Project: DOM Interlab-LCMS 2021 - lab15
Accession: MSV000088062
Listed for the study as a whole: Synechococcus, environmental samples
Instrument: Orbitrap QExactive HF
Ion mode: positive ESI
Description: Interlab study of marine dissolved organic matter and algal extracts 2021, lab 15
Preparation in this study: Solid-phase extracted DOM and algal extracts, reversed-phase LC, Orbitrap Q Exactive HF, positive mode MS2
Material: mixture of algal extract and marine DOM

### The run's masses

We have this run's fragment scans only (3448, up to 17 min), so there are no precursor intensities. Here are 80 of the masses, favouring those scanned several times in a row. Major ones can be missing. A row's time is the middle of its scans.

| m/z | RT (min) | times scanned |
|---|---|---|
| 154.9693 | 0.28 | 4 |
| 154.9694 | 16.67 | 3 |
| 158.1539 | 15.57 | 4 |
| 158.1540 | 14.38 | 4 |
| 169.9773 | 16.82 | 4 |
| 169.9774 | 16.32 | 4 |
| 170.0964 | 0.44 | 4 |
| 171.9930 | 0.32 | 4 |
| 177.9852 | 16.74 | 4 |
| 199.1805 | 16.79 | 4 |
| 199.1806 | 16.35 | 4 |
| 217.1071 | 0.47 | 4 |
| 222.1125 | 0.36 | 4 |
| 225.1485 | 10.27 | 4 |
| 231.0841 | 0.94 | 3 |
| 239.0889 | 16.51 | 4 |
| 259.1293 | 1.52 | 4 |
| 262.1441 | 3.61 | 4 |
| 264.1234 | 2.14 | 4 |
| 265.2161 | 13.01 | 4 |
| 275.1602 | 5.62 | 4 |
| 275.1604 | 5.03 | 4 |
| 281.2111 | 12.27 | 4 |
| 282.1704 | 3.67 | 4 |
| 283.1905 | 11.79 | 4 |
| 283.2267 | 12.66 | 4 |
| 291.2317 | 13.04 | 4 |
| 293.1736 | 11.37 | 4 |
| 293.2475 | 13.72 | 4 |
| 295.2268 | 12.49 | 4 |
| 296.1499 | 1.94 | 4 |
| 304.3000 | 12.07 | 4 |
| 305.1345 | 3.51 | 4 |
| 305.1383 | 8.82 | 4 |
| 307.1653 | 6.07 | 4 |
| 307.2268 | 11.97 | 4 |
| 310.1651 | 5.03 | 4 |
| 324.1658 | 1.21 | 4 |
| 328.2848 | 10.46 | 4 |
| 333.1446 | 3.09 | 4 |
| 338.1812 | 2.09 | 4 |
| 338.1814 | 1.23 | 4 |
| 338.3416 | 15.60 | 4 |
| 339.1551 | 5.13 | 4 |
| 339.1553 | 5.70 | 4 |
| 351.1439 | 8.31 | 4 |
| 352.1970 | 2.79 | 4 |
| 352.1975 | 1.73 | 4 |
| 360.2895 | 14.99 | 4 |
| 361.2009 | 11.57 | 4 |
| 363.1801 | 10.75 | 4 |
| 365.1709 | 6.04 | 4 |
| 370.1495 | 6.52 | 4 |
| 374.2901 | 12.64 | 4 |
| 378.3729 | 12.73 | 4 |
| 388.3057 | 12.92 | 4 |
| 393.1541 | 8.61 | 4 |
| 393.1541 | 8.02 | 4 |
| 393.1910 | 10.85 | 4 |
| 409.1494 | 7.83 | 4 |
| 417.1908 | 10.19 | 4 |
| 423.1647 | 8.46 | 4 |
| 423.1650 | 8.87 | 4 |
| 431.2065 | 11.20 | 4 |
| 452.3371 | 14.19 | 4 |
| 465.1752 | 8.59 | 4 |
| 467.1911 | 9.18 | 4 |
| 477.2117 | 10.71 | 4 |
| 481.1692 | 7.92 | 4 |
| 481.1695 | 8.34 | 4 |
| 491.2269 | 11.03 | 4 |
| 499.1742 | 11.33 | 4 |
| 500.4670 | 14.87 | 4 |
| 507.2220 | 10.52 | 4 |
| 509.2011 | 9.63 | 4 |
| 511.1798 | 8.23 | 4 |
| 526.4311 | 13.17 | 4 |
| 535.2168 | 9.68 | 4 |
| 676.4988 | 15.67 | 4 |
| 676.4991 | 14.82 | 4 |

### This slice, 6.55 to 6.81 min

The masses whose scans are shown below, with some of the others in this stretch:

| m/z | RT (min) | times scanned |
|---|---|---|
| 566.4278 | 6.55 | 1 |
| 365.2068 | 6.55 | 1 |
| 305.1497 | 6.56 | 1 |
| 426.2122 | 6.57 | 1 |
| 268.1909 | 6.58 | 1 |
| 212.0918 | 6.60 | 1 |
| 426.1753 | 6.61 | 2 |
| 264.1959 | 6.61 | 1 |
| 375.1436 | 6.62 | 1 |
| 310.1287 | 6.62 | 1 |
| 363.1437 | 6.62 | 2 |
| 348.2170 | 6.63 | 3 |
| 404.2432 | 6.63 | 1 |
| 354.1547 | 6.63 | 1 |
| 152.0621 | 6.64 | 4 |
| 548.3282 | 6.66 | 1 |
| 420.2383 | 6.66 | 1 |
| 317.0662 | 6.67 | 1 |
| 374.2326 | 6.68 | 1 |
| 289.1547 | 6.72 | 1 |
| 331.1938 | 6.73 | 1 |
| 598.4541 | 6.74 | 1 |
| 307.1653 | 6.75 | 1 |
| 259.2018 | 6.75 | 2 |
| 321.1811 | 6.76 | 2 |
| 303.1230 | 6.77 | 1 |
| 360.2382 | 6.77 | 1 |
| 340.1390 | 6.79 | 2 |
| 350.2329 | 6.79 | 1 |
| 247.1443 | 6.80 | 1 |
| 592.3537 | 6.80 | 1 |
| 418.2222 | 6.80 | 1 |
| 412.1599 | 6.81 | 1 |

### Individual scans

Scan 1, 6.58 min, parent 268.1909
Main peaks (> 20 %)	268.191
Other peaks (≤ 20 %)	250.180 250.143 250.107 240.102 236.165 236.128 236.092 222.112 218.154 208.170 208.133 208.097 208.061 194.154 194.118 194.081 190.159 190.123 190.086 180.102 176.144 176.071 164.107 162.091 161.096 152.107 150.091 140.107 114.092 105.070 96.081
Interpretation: Composition C15H26NO3+; not identified further.
Peak formulas, by exact mass:
  268.191 precursor
  250.180 C15H24NO2+ loss of H2O
  236.165 C14H22NO2+ loss of CH4O
  218.154 C14H20NO+
  208.170 C13H22NO+ loss of C2H4O2
  208.133 C12H18NO2+ loss of C3H8O
  194.154 C12H20NO+ loss of C3H6O2
  194.118 C11H16NO2+ loss of C4H10O
  190.159 C13H20N+ loss of C2H6O3
  190.123 C12H16NO+
  180.102 C10H14NO2+ loss of C5H12O
  176.144 C12H18N+ loss of C3H8O3
  164.107 C10H14NO+
  152.107 C9H14NO+
  150.091 C9H12NO+
  140.107 C8H14NO+
  114.092 C6H12NO+
  105.070 C8H9+
  96.081 C6H10N+

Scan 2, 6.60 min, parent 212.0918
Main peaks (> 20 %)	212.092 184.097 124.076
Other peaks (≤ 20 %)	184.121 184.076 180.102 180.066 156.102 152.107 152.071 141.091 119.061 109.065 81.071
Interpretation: Composition C10H14NO4+; not identified further.
Peak formulas, by exact mass:
  212.092 precursor
  184.097 C9H14NO3+ loss of CO
  180.066 C9H10NO3+ loss of CH4O
  156.102 C8H14NO2+ loss of C2O2
  152.071 C8H10NO2+ loss of C2H4O2
  124.076 C7H10NO+ loss of C3H4O3

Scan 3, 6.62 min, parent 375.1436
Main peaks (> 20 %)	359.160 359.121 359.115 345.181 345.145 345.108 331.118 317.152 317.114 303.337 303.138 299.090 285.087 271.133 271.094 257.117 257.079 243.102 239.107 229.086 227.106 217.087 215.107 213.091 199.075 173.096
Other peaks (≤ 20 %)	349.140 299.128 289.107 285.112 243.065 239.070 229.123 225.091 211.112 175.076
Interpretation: Ion formula probably C20H23O7+.

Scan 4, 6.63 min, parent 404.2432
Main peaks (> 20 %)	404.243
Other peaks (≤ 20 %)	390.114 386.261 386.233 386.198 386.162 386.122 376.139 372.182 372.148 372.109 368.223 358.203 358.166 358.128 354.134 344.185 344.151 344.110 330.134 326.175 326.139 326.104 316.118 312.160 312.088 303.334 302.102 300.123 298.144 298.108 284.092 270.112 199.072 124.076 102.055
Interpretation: C23H34NO5+; most likely C23H33NO5 as [M+H]+. No structure assigned.
Peak formulas, by exact mass:
  404.243 precursor
  386.233 C23H32NO4+ loss of H2O
  368.223 C23H30NO3+ loss of 2 H2O
  358.203 C21H28NO4+ loss of C2H6O
  344.185 C20H26NO4+ loss of C3H8O
  326.175 C20H24NO3+

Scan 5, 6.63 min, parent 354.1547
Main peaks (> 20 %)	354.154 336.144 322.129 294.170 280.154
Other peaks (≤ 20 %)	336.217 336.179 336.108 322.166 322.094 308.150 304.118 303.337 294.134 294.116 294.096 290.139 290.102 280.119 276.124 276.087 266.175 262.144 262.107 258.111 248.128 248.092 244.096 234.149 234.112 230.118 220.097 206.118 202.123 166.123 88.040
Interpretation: Composition C17H24NO7+; not identified further.
Peak formulas, by exact mass:
  354.154 precursor
  336.144 C17H22NO6+ loss of H2O
  322.129 C16H20NO6+ loss of CH4O
  308.150 C16H22NO5+ loss of CH2O2
  304.118 C16H18NO5+
  294.134 C15H20NO5+ loss of C2H4O2
  290.139 C16H20NO4+ loss of CH2O2 + H2O
  290.102 C15H16NO5+
  280.154 C15H22NO4+ loss of C2H2O3
  280.119 C14H18NO5+ loss of C3H6O2
  276.124 C15H18NO4+ loss of C2H6O3
  276.087 C14H14NO5+
  266.175 C15H24NO3+ loss of C2O4
  262.144 C15H20NO3+ loss of C2H4O4
  262.107 C14H16NO4+ loss of C3H8O3
  248.128 C14H18NO3+
  248.092 C13H14NO4+
  244.096 C14H14NO3+
  234.149 C14H20NO2+
  234.112 C13H16NO3+
  230.118 C14H16NO2+
  220.097 C12H14NO3+
  206.118 C12H16NO2+
  202.123 C13H16NO+
  166.123 C10H16NO+
  88.040 C3H6NO2+

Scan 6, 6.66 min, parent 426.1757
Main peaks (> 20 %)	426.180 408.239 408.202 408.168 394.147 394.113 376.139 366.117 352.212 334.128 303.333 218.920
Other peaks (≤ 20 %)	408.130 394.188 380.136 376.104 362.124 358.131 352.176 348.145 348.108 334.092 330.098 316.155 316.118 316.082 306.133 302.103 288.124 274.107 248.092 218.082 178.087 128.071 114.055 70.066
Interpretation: Mass differences fit C2H2O3 to 352.176. By mass alone: 128.071 C6H10NO2+, 114.055 C5H8NO2+.

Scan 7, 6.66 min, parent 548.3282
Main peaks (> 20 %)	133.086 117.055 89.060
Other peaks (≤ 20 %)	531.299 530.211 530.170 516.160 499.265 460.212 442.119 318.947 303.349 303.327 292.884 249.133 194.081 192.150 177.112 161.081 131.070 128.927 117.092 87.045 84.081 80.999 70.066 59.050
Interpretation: [M+NH4]+ of C23H46O13, probably COC(=O)COCCOCCOCCOCCOCCOCCOCCOCCOCCOCCO.
Structure candidates for C23H46O13 [M+NH4]+, most likely first:
  COC(=O)COCCOCCOCCOCCOCCOCCOCCOCCOCCOCCO (0.71)
  O=C(O)CCOCCOCCOCCOCCOCCOCCOCCOCCOCCOCCO (0.04)
  none of these (0.25)
Peak formulas, by exact mass:
  177.112 C8H17O4+ from *CCOCCOCCOCCO
  161.081 C7H13O4+
  133.086 C6H13O3+ from *CCOCCOCCO
  117.055 C5H9O3+
  89.060 C4H9O2+ from *CCOCCO
  87.045 C4H7O2+
  59.050 C3H7O+

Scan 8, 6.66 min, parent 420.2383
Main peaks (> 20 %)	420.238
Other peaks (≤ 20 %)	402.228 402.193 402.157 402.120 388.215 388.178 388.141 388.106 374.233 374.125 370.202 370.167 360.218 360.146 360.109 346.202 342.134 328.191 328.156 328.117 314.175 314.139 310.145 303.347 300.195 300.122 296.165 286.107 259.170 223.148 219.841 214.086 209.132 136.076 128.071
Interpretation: C23H34NO6+; most likely C23H33NO6 as [M+H]+. No structure assigned.

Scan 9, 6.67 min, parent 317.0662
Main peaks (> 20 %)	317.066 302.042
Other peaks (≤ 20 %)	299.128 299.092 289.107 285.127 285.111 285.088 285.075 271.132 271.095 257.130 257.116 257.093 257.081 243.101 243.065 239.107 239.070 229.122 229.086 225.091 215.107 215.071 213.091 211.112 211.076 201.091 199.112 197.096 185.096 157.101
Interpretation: Composition C16H13O7+; not identified further.
Peak formulas, by exact mass:
  317.066 precursor
  302.042 C15H10O7+•
  229.086 C14H13O3+ loss of C2O4

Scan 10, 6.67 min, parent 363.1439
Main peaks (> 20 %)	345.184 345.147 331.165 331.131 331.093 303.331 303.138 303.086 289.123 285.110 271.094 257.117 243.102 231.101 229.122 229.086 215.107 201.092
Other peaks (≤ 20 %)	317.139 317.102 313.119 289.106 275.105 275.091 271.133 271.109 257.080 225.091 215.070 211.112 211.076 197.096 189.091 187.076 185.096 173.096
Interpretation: C19H23O7+; most likely C19H22O7 as [M+H]+. No structure assigned.
Peak formulas, by exact mass:
  317.139 C18H21O5+ loss of CH2O2
  317.102 C17H17O6+ loss of C2H6O
  303.086 C16H15O6+ loss of C3H8O
  275.091 C15H15O5+ loss of C4H8O2
  271.133 C17H19O3+ loss of C2H4O4
  257.117 C16H17O3+
  257.080 C15H13O4+
  243.102 C15H15O3+
  231.101 C14H15O3+
  229.122 C15H17O2+
  229.086 C14H13O3+
  225.091 C15H13O2+
  215.107 C14H15O2+
  215.070 C13H11O3+
  211.112 C15H15O+
  211.076 C14H11O2+
  201.092 C13H13O2+
  197.096 C14H13O+
  189.091 C12H13O2+
  187.076 C12H11O2+
  185.096 C13H13O+
  173.096 C12H13O+

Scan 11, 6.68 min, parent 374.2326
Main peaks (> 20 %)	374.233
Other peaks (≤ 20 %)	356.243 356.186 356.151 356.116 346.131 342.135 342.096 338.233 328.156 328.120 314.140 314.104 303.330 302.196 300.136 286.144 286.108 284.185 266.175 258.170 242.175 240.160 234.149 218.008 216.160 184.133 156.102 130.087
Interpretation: By mass alone: 156.102 C8H14NO2+, 130.087 C6H12NO2+. Candidate ion formulas, none certain: C22H32NO4+ 0.22.

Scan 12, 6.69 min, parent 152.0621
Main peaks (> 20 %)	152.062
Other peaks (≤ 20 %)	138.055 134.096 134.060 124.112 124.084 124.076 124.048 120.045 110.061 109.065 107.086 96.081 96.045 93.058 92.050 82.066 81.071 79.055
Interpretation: Not annotated.

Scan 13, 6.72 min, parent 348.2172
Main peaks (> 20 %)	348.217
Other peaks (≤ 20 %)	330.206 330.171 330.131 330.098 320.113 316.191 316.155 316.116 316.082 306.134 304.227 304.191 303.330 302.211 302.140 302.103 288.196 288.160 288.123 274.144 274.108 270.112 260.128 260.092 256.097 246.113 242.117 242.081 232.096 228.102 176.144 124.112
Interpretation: Composition C20H30NO4+; not identified further.
Peak formulas, by exact mass:
  348.217 precursor
  316.191 C19H26NO3+ loss of CH4O
  304.227 C19H30NO2+ loss of CO2
  260.128 C15H18NO3+ loss of C5H12O
  176.144 C12H18N+
  124.112 C8H14N+

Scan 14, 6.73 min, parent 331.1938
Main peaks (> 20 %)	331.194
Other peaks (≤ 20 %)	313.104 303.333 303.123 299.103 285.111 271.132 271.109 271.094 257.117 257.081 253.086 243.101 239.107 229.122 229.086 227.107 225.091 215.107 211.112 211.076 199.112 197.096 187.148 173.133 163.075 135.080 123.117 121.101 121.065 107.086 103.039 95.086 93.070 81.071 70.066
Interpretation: By mass alone: 173.133 C13H17+, 123.117 C9H15+, 121.101 C9H13+, 121.065 C8H9O+, 107.086 C8H11+, 103.039 C4H7O3+, 95.086 C7H11+, 93.070 C7H9+, 81.071 C6H9+, 70.066 C4H8N+.

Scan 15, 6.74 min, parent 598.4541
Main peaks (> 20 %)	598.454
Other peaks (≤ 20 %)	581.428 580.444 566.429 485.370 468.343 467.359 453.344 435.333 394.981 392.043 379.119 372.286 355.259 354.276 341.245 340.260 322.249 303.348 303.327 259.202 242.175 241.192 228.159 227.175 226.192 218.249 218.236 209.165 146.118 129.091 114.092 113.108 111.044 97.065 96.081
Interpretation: C31H60N5O6+; most likely C31H59N5O6 as [M+H]+. No structure assigned.
Structure candidates for C31H59N5O6 [M+H]+, most likely first:
  COC(=O)CCCCCNC(=O)CCCCCNC(=O)CCCCCNC(=O)CCCCCNC(=O)CCCCCN (in silico) (0.18)
  none of these (0.82)
Peak formulas, by exact mass:
  598.454 precursor
  581.428 C31H57N4O6+ loss of NH3
  580.444 C31H58N5O5+ loss of H2O
  566.429 C30H56N5O5+ loss of CH4O
  485.370 C25H49N4O5+
  468.343 C25H46N3O5+
  467.359 C25H47N4O4+
  453.344 C24H45N4O4+
  435.333 C24H43N4O3+
  372.286 C19H38N3O4+
  355.259 C19H35N2O4+
  354.276 C19H36N3O3+
  341.245 C18H33N2O4+
  340.260 C18H34N3O3+
  322.249 C18H32N3O2+
  259.202 C13H27N2O3+
  242.175 C13H24NO3+
  241.192 C13H25N2O2+
  228.159 C12H22NO3+
  227.175 C12H23N2O2+
  226.192 C12H24N3O+
  209.165 C12H21N2O+
  146.118 C7H16NO2+
  129.091 C7H13O2+
  114.092 C6H12NO+
  113.108 C6H13N2+
  111.044 C6H7O2+
  97.065 C6H9O+
  96.081 C6H10N+

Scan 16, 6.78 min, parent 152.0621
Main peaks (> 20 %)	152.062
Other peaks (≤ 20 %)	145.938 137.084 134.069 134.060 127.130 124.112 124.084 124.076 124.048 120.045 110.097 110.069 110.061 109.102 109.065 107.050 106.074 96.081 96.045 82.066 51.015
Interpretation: No annotation.

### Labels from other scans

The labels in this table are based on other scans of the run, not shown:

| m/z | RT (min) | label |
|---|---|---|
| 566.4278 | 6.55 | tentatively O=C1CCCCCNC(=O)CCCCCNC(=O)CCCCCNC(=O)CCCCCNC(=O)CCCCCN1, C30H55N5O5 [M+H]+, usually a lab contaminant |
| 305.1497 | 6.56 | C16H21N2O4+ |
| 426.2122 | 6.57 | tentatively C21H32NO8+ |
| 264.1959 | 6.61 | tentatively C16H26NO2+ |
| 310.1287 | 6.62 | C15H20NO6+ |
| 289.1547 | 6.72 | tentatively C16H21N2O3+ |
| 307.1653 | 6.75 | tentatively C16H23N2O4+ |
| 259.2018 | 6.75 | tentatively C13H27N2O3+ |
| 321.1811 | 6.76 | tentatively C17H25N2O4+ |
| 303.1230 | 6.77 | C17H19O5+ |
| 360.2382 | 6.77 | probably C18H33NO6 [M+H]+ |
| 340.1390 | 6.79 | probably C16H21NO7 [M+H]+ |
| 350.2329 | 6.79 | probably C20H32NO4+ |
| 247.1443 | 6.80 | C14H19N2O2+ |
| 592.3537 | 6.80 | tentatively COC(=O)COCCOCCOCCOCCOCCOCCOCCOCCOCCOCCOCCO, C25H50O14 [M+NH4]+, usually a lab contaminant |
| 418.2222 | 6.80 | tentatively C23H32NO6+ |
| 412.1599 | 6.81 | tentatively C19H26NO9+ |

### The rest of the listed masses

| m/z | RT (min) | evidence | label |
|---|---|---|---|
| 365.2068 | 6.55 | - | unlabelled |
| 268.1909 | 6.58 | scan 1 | C15H26NO3+ |
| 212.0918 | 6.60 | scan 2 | C10H14NO4+ |
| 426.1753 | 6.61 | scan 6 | unlabelled |
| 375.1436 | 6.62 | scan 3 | tentatively C20H23O7+ |
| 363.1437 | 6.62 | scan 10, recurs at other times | probably C19H22O7 [M+H]+ (perhaps background, or a peak's tail) |
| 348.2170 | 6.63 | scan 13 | C20H30NO4+ |
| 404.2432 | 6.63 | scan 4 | probably C23H33NO5 [M+H]+ |
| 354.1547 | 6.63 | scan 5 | C17H24NO7+ |
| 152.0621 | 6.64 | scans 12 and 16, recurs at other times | unlabelled (perhaps background, or a peak's tail) |
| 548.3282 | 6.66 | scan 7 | likely COC(=O)COCCOCCOCCOCCOCCOCCOCCOCCOCCOCCO, C23H46O13 [M+NH4]+, usually a lab contaminant |
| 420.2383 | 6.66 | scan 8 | probably C23H33NO6 [M+H]+ |
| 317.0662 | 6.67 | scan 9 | C16H13O7+ |
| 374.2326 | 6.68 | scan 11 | unlabelled |
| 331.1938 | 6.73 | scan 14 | unlabelled |
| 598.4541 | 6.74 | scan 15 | probably C31H59N5O6 [M+H]+ |